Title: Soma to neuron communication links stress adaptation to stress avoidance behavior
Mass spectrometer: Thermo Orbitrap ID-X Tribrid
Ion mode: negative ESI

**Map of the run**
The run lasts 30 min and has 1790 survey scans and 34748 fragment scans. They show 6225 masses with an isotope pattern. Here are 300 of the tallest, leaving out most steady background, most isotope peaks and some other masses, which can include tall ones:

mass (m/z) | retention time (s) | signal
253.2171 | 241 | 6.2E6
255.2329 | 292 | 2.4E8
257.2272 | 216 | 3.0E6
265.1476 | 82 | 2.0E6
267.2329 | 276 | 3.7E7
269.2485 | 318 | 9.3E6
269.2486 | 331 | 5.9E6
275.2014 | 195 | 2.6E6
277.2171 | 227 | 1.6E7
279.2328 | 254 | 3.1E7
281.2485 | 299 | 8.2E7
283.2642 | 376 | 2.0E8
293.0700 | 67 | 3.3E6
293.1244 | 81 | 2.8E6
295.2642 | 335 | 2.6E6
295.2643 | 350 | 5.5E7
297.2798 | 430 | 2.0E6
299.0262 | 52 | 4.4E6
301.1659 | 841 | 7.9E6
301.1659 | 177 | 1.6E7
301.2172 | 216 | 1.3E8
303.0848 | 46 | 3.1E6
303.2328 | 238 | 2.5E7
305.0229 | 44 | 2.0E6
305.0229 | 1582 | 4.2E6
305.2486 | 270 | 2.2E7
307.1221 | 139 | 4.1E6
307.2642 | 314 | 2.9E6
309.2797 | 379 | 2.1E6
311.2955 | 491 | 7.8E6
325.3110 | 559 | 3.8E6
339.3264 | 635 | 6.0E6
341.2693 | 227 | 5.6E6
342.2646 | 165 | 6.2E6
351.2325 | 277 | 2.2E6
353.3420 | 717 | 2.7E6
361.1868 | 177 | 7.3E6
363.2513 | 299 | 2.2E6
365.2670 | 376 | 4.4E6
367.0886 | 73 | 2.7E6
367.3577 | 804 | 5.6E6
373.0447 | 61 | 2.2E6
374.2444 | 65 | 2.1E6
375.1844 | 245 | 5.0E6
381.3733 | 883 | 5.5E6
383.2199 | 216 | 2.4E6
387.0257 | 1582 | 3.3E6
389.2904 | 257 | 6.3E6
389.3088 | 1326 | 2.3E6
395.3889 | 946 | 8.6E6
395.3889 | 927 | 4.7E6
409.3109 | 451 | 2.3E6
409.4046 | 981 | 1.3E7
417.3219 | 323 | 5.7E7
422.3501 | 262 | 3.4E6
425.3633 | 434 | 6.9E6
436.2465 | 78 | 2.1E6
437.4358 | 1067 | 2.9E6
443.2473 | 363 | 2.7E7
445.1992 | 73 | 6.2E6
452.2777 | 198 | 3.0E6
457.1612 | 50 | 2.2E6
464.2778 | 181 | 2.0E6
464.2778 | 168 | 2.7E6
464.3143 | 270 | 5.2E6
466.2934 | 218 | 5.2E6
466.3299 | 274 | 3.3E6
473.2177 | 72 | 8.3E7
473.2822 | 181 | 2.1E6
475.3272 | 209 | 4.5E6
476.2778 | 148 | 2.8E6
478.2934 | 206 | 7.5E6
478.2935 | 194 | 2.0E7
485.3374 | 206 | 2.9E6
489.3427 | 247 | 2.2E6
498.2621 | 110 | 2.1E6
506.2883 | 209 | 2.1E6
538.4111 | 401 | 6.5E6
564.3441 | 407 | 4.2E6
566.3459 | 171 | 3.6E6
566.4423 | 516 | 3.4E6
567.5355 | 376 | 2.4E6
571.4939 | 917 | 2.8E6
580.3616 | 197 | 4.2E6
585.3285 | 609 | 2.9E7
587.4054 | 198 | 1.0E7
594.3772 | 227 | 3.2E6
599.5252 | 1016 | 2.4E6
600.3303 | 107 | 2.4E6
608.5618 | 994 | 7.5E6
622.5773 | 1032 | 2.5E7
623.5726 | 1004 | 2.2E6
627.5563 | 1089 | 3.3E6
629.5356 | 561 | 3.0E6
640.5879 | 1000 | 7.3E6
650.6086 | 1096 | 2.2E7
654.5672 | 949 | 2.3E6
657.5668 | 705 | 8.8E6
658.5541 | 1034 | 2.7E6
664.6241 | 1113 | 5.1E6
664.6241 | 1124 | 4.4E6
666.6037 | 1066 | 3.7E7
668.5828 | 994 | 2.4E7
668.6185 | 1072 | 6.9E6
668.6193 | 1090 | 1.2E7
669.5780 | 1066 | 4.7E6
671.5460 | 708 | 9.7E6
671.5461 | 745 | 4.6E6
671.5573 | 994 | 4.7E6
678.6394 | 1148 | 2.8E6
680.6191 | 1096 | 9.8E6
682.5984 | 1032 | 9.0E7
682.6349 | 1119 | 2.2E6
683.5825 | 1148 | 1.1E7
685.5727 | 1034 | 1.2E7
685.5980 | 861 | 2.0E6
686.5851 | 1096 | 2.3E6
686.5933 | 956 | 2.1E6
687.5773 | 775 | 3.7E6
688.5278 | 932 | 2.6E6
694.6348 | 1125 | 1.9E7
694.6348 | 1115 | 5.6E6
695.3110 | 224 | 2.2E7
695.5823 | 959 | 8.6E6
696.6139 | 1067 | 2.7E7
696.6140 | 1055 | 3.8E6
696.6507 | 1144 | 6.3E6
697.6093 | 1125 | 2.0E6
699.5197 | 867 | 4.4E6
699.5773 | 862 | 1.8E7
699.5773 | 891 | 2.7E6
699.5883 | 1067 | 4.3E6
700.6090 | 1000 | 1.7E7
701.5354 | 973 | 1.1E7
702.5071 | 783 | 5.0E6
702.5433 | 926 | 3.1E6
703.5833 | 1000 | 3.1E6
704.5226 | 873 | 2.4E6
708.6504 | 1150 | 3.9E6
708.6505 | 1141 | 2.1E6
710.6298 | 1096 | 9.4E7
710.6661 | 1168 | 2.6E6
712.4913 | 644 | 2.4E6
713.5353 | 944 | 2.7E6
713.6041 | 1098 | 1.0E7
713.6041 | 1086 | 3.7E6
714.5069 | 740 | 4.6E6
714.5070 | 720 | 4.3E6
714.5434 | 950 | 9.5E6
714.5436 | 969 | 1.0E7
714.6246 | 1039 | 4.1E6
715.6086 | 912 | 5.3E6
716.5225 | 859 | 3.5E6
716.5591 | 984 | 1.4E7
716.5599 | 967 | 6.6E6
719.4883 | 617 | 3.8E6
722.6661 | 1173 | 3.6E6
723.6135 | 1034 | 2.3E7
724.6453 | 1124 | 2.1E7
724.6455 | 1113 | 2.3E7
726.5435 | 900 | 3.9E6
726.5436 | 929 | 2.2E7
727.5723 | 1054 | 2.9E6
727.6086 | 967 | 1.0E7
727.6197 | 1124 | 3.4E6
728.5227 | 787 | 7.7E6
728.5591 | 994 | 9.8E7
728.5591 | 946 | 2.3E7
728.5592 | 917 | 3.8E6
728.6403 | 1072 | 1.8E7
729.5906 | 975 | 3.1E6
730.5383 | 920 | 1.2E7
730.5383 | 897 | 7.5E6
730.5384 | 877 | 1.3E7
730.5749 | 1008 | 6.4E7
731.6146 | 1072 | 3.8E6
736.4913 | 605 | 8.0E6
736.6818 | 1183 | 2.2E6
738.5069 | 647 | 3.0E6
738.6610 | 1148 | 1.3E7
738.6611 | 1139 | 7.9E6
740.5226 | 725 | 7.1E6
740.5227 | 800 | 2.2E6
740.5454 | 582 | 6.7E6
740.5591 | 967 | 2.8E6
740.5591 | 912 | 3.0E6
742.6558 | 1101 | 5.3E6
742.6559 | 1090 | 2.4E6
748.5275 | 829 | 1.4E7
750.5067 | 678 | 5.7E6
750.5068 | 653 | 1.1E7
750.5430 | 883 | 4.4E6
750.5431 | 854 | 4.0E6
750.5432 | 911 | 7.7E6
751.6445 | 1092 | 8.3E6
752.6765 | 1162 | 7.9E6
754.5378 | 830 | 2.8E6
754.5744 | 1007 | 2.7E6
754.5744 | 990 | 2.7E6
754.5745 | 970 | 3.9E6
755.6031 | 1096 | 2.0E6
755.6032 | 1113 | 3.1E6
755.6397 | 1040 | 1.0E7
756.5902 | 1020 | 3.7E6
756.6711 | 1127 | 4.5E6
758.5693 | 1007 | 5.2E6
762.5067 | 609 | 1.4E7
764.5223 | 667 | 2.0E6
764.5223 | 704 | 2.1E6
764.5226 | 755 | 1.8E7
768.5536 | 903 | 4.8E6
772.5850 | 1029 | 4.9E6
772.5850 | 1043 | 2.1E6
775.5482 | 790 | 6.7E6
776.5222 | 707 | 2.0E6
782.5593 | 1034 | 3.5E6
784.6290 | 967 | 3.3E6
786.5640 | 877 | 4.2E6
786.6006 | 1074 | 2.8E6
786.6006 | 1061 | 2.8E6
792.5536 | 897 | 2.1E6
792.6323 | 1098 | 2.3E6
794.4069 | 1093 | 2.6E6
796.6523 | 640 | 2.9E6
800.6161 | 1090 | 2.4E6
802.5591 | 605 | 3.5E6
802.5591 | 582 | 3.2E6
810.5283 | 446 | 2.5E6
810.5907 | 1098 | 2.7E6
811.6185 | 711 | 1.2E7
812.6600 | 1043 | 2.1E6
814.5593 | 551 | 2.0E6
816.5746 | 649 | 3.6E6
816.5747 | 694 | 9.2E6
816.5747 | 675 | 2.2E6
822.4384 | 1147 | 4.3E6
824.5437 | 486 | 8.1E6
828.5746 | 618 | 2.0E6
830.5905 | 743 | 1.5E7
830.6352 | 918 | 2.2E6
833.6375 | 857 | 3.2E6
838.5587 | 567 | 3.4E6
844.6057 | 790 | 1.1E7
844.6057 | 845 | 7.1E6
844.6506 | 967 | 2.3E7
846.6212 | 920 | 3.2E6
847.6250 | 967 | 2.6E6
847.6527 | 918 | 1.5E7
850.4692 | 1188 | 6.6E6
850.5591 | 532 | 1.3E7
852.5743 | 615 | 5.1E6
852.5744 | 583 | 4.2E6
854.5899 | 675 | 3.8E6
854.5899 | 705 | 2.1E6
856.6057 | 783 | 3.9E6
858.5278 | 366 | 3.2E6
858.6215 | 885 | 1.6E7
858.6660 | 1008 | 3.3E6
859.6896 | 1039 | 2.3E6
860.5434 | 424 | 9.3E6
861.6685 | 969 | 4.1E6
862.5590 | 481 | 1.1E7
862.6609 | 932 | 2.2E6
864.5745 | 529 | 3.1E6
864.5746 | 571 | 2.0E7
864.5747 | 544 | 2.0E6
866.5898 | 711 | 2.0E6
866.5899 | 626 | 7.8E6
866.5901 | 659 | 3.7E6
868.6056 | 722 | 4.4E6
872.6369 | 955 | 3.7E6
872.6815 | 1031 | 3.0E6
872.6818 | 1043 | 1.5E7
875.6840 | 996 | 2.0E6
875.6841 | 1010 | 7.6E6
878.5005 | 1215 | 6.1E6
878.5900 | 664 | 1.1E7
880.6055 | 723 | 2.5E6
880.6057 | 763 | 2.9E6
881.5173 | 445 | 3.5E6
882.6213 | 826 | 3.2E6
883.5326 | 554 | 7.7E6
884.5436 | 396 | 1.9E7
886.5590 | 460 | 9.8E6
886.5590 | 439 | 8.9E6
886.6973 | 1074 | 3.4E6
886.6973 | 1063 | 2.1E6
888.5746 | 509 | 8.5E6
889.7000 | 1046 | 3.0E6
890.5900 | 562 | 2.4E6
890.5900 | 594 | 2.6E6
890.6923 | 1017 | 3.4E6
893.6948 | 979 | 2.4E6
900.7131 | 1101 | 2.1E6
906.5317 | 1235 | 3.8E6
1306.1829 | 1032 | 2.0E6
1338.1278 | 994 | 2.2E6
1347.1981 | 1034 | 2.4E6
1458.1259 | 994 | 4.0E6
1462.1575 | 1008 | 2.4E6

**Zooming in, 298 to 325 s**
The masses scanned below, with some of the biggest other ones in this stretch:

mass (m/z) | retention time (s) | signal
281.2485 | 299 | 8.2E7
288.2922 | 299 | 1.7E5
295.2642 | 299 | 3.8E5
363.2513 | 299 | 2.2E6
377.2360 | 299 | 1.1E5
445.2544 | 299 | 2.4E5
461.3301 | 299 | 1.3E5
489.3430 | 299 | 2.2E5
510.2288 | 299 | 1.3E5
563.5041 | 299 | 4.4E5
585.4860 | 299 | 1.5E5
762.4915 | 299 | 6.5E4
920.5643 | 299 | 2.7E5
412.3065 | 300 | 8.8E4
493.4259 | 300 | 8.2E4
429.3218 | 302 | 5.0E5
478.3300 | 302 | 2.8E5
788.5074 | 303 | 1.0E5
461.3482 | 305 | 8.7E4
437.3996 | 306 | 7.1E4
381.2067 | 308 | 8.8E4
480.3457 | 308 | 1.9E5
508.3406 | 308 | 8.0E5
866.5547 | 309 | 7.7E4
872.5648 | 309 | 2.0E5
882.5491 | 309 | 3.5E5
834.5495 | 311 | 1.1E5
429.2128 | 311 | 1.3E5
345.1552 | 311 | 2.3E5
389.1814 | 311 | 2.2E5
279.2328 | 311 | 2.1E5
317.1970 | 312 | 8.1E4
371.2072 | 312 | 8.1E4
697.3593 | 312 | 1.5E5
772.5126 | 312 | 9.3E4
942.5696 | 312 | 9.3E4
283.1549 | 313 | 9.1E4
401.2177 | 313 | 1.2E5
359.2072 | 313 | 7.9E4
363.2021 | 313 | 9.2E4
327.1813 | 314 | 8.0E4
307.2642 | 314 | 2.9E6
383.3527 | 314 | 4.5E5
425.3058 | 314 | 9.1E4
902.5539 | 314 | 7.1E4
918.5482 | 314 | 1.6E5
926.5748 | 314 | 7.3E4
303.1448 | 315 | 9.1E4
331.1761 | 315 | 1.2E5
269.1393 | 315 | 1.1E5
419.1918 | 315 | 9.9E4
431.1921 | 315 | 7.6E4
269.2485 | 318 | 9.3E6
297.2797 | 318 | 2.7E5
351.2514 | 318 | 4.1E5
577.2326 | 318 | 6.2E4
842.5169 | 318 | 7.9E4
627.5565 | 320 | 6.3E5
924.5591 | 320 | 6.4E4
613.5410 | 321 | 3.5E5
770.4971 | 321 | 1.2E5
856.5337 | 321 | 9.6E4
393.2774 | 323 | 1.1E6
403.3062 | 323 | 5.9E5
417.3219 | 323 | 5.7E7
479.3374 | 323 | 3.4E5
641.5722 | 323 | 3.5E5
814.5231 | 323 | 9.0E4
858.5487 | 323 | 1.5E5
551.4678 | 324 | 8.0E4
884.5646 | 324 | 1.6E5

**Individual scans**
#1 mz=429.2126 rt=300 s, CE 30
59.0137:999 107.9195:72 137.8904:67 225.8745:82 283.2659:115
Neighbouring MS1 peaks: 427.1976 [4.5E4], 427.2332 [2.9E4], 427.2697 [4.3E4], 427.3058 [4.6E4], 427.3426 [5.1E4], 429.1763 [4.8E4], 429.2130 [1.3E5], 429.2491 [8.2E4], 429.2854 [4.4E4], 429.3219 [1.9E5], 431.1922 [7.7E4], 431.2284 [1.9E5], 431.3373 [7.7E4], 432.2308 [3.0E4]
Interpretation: Best ion formula, uncertain: C21H33O9-. This scan alone may not settle the call. The spectrum may be mixed.
Fragment ions: 59.0137 = C2H3O2-

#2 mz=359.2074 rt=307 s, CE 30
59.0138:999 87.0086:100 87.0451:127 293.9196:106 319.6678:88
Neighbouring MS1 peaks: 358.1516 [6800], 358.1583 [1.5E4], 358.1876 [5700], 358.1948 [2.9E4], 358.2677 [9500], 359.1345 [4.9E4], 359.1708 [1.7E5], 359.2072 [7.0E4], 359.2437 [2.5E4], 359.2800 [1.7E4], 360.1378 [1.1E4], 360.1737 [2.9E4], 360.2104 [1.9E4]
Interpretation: Composition C18H31O7-; not identified further. This scan alone may not settle the call. The spectrum may be mixed.
Fragment ions: 59.0138 = C2H3O2-; 87.0086 = C3H3O3-; 87.0451 = C4H7O2-

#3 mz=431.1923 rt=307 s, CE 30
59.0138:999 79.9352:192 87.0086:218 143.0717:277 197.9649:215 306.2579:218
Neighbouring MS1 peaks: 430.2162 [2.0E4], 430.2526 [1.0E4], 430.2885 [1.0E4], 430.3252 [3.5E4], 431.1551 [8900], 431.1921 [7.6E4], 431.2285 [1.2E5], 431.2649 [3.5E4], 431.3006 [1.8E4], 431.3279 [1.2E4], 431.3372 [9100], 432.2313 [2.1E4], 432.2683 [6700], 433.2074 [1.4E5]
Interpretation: Best ion formula, uncertain: C20H31O10-. The spectrum may be mixed.
Fragment ions: 59.0138 = C2H3O2-; 87.0086 = C3H3O3-; 143.0717 = C7H11O3-

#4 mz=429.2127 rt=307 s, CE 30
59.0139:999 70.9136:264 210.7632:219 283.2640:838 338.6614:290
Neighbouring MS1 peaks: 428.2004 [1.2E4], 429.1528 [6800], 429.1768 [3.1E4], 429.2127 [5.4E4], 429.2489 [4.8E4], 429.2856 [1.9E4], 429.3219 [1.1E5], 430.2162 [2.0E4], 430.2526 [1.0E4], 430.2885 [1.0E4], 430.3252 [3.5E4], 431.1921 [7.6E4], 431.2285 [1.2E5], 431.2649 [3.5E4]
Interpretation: Best ion formula, uncertain: C21H33O9-. This scan alone may not settle the call. Much of the strong signal is not assigned to this ion. The spectrum may be mixed.

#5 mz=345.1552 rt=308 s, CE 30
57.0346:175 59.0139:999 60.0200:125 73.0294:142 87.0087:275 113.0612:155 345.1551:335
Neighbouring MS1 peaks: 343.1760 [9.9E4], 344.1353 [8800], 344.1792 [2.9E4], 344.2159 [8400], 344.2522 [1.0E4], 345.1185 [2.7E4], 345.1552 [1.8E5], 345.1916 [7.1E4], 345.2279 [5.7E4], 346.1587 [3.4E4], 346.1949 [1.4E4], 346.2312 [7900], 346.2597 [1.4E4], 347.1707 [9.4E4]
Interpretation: Composition C16H25O8-; not identified further.
Fragment ions: 57.0346 = C3H5O-; 59.0139 = C2H3O2-; 73.0294 = C3H5O2-; 87.0087 = C3H3O3-; 113.0612 = C6H9O2-; 345.1551 = C16H25O8- precursor

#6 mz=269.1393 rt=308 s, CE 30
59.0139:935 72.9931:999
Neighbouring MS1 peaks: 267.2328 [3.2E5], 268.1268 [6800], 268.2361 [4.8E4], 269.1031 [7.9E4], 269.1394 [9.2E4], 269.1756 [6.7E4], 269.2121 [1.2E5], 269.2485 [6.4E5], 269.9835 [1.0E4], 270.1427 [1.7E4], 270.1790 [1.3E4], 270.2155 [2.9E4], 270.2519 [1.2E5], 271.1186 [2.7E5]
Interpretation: Composition C14H21O5-; not identified further. This scan alone may not settle the call. The spectrum may be mixed.
Fragment ions: 59.0139 = C2H3O2-; 72.9931 = C2HO3- (C12H20O2 lost)

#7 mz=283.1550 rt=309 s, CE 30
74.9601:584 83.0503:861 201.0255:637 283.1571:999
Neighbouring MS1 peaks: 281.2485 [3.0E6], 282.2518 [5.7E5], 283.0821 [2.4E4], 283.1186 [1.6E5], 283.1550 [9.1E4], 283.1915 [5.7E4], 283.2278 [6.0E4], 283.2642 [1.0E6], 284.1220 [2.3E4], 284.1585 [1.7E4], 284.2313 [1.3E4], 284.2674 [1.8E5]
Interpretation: Best ion formula, uncertain: C15H23O5-. The spectrum may be mixed.

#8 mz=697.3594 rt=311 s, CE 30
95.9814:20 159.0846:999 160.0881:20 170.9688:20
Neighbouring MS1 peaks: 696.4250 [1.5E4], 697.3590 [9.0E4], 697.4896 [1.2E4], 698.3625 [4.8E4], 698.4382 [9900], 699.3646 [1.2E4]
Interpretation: Formula candidates: C41H53N4O2S2-, score 0.13. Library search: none.

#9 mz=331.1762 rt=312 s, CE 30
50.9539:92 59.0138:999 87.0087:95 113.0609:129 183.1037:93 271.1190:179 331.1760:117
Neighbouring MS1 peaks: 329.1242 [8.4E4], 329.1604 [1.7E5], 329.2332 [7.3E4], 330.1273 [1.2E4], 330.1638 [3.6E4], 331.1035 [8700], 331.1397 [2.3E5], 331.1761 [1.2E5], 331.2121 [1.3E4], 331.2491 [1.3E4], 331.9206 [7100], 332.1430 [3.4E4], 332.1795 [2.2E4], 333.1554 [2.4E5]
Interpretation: Composition C16H27O7-; not identified further.
Fragment ions: 59.0138 = C2H3O2-; 87.0087 = C3H3O3-; 113.0609 = C6H9O2-; 271.1190 = C13H19O6- (C3H8O lost); 331.1760 = C16H27O7- precursor

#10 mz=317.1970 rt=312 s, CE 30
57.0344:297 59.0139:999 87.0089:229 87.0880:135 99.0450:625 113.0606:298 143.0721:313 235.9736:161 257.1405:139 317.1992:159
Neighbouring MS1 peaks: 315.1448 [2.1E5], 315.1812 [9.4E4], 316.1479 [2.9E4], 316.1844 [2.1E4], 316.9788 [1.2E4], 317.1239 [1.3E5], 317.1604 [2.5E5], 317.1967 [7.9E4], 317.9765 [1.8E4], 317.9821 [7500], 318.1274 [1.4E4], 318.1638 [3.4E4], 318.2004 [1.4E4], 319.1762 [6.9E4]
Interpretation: Composition C16H29O6-; not identified further.
Fragment ions: 57.0344 = C3H5O-; 59.0139 = C2H3O2-; 87.0089 = C3H3O3-; 99.0450 = C5H7O2-; 113.0606 = C6H9O2-; 143.0721 = C7H11O3- (C9H18O3 lost); 317.1992 = C16H29O6- precursor

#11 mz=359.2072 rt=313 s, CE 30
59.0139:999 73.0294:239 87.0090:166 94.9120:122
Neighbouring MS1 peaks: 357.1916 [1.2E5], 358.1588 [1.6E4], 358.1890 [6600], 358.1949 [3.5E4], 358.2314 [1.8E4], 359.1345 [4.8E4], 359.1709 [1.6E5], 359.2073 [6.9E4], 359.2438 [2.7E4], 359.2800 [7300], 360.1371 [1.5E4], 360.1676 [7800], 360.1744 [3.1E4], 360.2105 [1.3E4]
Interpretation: Composition C18H31O7-; not identified further.
Fragment ions: 59.0139 = C2H3O2-; 73.0294 = C3H5O2-; 87.0090 = C3H3O3-

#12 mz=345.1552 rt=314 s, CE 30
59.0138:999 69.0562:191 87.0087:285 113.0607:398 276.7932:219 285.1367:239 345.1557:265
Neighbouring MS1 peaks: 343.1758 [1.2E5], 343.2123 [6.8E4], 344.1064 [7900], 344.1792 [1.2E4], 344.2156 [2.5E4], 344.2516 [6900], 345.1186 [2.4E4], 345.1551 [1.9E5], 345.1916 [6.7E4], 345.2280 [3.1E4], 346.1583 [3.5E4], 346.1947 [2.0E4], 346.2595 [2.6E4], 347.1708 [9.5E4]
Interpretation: Composition C16H25O8-; not identified further.
Fragment ions: 59.0138 = C2H3O2-; 87.0087 = C3H3O3-; 113.0607 = C6H9O2-; 345.1557 = C16H25O8- precursor

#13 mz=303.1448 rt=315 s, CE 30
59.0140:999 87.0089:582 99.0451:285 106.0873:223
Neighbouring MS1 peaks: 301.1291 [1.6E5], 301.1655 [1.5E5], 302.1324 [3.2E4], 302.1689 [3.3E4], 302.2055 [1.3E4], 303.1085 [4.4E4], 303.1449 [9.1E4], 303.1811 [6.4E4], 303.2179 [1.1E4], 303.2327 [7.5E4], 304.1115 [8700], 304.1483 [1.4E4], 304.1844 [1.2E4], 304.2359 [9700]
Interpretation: Composition C14H23O7-; not identified further.
Fragment ions: 59.0140 = C2H3O2-; 87.0089 = C3H3O3-; 99.0451 = C5H7O2-

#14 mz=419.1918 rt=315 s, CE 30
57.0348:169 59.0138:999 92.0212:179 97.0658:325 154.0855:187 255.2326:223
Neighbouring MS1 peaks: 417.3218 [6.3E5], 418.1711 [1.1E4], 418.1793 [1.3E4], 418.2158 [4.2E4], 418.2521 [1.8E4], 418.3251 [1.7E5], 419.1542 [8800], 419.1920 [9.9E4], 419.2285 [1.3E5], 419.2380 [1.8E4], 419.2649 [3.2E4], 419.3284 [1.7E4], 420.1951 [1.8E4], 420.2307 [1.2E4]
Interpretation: Composition C19H31O10-; not identified further.
Fragment ions: 57.0348 = C3H5O-; 59.0138 = C2H3O2-; 97.0658 = C6H9O-

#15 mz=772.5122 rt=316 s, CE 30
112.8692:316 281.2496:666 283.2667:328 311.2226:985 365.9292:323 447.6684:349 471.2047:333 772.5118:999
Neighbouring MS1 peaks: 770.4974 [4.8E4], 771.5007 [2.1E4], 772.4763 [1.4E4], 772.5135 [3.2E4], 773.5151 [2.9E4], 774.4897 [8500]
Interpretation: Likely formula C41H76NO10P ([M-H]-, ion C41H75NO10P-).

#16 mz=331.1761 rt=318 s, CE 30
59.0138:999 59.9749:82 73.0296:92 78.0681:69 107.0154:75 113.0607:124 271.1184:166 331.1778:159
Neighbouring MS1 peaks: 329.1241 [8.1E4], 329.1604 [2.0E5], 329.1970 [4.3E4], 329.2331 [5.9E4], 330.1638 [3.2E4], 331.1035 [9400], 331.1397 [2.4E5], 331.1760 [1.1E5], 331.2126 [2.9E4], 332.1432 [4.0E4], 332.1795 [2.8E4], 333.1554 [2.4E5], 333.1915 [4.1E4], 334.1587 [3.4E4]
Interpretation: Composition C16H27O7-; not identified further.
Fragment ions: 59.0138 = C2H3O2-; 73.0296 = C3H5O2-; 113.0607 = C6H9O2-; 271.1184 = C13H19O6- (C3H8O lost); 331.1778 = C16H27O7- precursor

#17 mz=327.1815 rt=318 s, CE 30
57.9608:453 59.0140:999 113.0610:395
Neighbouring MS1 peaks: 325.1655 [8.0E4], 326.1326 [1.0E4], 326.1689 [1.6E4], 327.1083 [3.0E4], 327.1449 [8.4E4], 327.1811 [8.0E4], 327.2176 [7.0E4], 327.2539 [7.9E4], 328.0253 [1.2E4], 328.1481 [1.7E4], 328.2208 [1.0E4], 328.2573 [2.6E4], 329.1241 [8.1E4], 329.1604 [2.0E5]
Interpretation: Best ion formula, uncertain: C17H27O6-. This scan alone may not settle the call. The spectrum may be mixed.
Fragment ions: 59.0140 = C2H3O2-; 113.0610 = C6H9O2-

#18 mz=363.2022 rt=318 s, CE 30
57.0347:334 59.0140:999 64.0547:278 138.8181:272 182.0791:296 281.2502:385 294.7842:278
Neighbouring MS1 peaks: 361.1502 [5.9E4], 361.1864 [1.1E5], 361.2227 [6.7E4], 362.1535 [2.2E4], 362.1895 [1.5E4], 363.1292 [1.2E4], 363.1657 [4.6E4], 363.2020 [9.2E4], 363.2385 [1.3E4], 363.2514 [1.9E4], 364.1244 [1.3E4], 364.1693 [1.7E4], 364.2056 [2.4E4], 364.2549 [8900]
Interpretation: Composition C17H31O8-; not identified further. This scan alone may not settle the call.
Fragment ions: 57.0347 = C3H5O-; 59.0140 = C2H3O2-

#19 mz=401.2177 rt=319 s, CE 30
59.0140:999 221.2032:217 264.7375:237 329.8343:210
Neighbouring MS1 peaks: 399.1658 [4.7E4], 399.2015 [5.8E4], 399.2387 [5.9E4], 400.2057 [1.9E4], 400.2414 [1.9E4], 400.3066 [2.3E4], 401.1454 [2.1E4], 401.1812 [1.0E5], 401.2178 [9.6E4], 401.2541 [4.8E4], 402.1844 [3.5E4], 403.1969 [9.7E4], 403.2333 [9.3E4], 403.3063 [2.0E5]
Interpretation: Best ion formula, uncertain: C20H33O8-. The spectrum may be mixed.
Fragment ions: 59.0140 = C2H3O2-

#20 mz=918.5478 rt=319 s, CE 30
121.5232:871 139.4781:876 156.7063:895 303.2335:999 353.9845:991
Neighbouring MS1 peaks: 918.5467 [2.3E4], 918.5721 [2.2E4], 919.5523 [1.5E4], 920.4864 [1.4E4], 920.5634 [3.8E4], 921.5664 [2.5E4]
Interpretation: Best ion formula, uncertain: C50H81NO12P-. This scan alone may not settle the call. Much of the strong signal is not assigned to this ion.

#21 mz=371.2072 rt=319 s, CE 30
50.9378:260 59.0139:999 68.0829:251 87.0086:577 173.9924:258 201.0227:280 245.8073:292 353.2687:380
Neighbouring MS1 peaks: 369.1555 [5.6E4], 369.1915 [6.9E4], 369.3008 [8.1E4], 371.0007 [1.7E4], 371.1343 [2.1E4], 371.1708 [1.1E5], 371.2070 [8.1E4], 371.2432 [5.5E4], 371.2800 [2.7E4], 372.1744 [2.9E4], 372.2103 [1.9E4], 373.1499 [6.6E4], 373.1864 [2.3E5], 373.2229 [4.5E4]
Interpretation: Composition C19H31O7-; not identified further. This scan alone may not settle the call. Much of the strong signal is not assigned to this ion. The spectrum may be mixed.

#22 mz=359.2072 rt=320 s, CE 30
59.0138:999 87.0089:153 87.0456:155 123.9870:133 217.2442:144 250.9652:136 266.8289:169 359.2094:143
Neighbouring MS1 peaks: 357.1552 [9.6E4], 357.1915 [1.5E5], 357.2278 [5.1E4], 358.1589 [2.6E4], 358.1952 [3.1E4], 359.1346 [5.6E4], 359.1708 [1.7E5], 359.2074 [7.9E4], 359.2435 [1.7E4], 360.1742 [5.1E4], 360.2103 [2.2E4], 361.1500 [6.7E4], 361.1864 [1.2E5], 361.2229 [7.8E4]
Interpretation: Composition C18H31O7-; not identified further.
Fragment ions: 59.0138 = C2H3O2-; 87.0089 = C3H3O3-; 87.0456 = C4H7O2-; 359.2094 = C18H31O7- precursor

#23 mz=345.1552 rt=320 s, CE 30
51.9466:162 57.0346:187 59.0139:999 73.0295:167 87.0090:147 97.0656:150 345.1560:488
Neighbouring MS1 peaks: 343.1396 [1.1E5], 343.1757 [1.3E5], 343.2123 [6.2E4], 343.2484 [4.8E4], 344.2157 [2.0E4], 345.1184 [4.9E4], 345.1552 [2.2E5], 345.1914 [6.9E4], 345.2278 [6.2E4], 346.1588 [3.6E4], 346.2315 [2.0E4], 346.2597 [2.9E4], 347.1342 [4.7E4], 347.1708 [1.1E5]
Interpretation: Composition C16H25O8-; not identified further.
Fragment ions: 57.0346 = C3H5O-; 59.0139 = C2H3O2-; 73.0295 = C3H5O2-; 87.0090 = C3H3O3-; 97.0656 = C6H9O-; 345.1560 = C16H25O8- precursor

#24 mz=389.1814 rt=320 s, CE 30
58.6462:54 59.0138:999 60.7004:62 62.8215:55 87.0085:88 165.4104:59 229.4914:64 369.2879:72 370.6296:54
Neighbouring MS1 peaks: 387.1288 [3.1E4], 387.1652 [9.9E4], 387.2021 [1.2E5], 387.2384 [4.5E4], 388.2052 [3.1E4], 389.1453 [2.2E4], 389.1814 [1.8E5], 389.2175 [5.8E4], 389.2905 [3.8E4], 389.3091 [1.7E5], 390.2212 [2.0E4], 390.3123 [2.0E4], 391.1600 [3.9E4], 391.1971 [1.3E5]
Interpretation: Best ion formula, uncertain: C18H29O9-. The spectrum may be mixed.
Fragment ions: 59.0138 = C2H3O2-; 87.0085 = C3H3O3-

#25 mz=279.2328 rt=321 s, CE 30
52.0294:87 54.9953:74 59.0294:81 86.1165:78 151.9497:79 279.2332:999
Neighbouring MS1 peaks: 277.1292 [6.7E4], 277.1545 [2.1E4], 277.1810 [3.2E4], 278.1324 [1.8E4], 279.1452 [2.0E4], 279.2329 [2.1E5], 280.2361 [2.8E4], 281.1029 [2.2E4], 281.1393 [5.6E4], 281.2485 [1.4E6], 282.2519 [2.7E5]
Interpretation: Best ion formula, uncertain: C18H31O2-. This scan alone may not settle the call.

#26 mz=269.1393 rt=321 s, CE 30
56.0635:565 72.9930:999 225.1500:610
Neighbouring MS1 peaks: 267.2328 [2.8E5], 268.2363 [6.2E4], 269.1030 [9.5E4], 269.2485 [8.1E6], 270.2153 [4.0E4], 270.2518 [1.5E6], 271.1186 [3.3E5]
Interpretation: Composition C14H21O5-; not identified further.
Fragment ions: 72.9930 = C2HO3- (C12H20O2 lost); 225.1500 = C13H21O3- (CO2 lost)

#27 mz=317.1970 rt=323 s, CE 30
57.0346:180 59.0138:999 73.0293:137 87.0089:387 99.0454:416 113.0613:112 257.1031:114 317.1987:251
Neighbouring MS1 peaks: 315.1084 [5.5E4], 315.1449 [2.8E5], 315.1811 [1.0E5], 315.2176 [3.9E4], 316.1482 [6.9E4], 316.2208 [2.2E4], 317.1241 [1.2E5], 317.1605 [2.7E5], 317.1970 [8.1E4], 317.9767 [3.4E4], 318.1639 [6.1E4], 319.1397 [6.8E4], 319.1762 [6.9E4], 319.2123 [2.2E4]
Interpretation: Composition C16H29O6-; not identified further.
Fragment ions: 57.0346 = C3H5O-; 59.0138 = C2H3O2-; 73.0293 = C3H5O2-; 87.0089 = C3H3O3-; 99.0454 = C5H7O2-; 113.0613 = C6H9O2-; 317.1987 = C16H29O6- precursor

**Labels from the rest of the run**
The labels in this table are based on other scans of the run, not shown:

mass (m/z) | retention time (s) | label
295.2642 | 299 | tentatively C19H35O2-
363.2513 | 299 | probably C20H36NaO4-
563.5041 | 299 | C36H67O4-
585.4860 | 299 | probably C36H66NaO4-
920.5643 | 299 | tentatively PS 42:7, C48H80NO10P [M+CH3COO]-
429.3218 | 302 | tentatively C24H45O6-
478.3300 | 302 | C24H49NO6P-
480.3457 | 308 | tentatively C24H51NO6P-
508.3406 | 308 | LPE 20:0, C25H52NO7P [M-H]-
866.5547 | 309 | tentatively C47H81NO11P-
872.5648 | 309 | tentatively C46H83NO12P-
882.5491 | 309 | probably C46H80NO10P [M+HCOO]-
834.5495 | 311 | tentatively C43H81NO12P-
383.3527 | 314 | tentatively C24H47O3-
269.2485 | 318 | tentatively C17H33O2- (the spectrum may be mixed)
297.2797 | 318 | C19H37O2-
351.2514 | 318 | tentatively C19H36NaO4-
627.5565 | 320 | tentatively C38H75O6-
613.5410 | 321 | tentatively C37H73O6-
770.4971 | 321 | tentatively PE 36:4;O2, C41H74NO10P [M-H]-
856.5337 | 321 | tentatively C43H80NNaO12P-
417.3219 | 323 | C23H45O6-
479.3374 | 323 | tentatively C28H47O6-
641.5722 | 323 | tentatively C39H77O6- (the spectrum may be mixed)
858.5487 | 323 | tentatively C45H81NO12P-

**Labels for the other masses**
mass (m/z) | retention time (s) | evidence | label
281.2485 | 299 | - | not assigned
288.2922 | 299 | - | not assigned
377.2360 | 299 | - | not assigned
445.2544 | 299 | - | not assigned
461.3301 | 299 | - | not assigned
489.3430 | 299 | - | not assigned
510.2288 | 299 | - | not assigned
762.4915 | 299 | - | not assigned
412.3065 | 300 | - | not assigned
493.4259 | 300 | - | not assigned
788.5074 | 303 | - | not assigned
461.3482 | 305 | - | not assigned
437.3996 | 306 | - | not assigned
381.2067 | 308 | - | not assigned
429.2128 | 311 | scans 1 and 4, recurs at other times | tentatively C21H33O9- (the spectrum may be mixed) (perhaps background, or a peak's tail)
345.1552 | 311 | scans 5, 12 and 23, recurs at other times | C16H25O8- (perhaps background, or a peak's tail)
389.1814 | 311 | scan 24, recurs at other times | tentatively C18H29O9- (the spectrum may be mixed) (perhaps background, or a peak's tail)
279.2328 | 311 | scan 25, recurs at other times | tentatively C18H31O2- (perhaps background, or a peak's tail)
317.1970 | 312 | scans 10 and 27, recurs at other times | C16H29O6- (perhaps background, or a peak's tail)
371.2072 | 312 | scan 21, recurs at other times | probably C19H31O7- (the spectrum may be mixed) (perhaps background, or a peak's tail)
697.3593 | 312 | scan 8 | not assigned
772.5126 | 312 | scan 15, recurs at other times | probably C41H76NO10P [M-H]- (perhaps background, or a peak's tail)
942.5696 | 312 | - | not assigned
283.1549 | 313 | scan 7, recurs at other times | tentatively C15H23O5- (the spectrum may be mixed) (perhaps background, or a peak's tail)
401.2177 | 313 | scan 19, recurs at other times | tentatively C20H33O8- (the spectrum may be mixed) (perhaps background, or a peak's tail)
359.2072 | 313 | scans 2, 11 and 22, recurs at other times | probably C18H31O7- (the spectrum may be mixed) (perhaps background, or a peak's tail)
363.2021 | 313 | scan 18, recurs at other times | probably C17H31O8- (perhaps background, or a peak's tail)
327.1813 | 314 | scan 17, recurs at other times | tentatively C17H27O6- (the spectrum may be mixed) (perhaps background, or a peak's tail)
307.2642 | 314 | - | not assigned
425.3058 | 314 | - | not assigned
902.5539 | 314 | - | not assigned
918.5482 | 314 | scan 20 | tentatively C50H81NO12P- (the spectrum may be mixed)
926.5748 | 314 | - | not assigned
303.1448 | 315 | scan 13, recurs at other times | C14H23O7- (perhaps background, or a peak's tail)
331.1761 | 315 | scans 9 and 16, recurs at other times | C16H27O7- (perhaps background, or a peak's tail)
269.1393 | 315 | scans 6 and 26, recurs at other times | probably C14H21O5- (the spectrum may be mixed) (perhaps background, or a peak's tail)
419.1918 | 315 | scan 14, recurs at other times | C19H31O10- (perhaps background, or a peak's tail)
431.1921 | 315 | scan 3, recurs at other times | tentatively C20H31O10- (the spectrum may be mixed) (perhaps background, or a peak's tail)
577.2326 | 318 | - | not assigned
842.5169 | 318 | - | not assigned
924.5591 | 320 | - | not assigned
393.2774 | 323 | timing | probably [M+Cl]- of the molecule that gives 417.3219 (C21H42O4)
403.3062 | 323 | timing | probably [M+HCOO]- of the molecule that gives 417.3219 (C21H42O4)
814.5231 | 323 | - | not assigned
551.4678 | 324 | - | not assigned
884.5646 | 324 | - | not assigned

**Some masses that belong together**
- At 323 s, 3 masses probably come from one molecule, C21H42O4: 417.3219 [M+CH3COO]-, 403.3062 [M+HCOO]- and 393.2774 [M+Cl]-.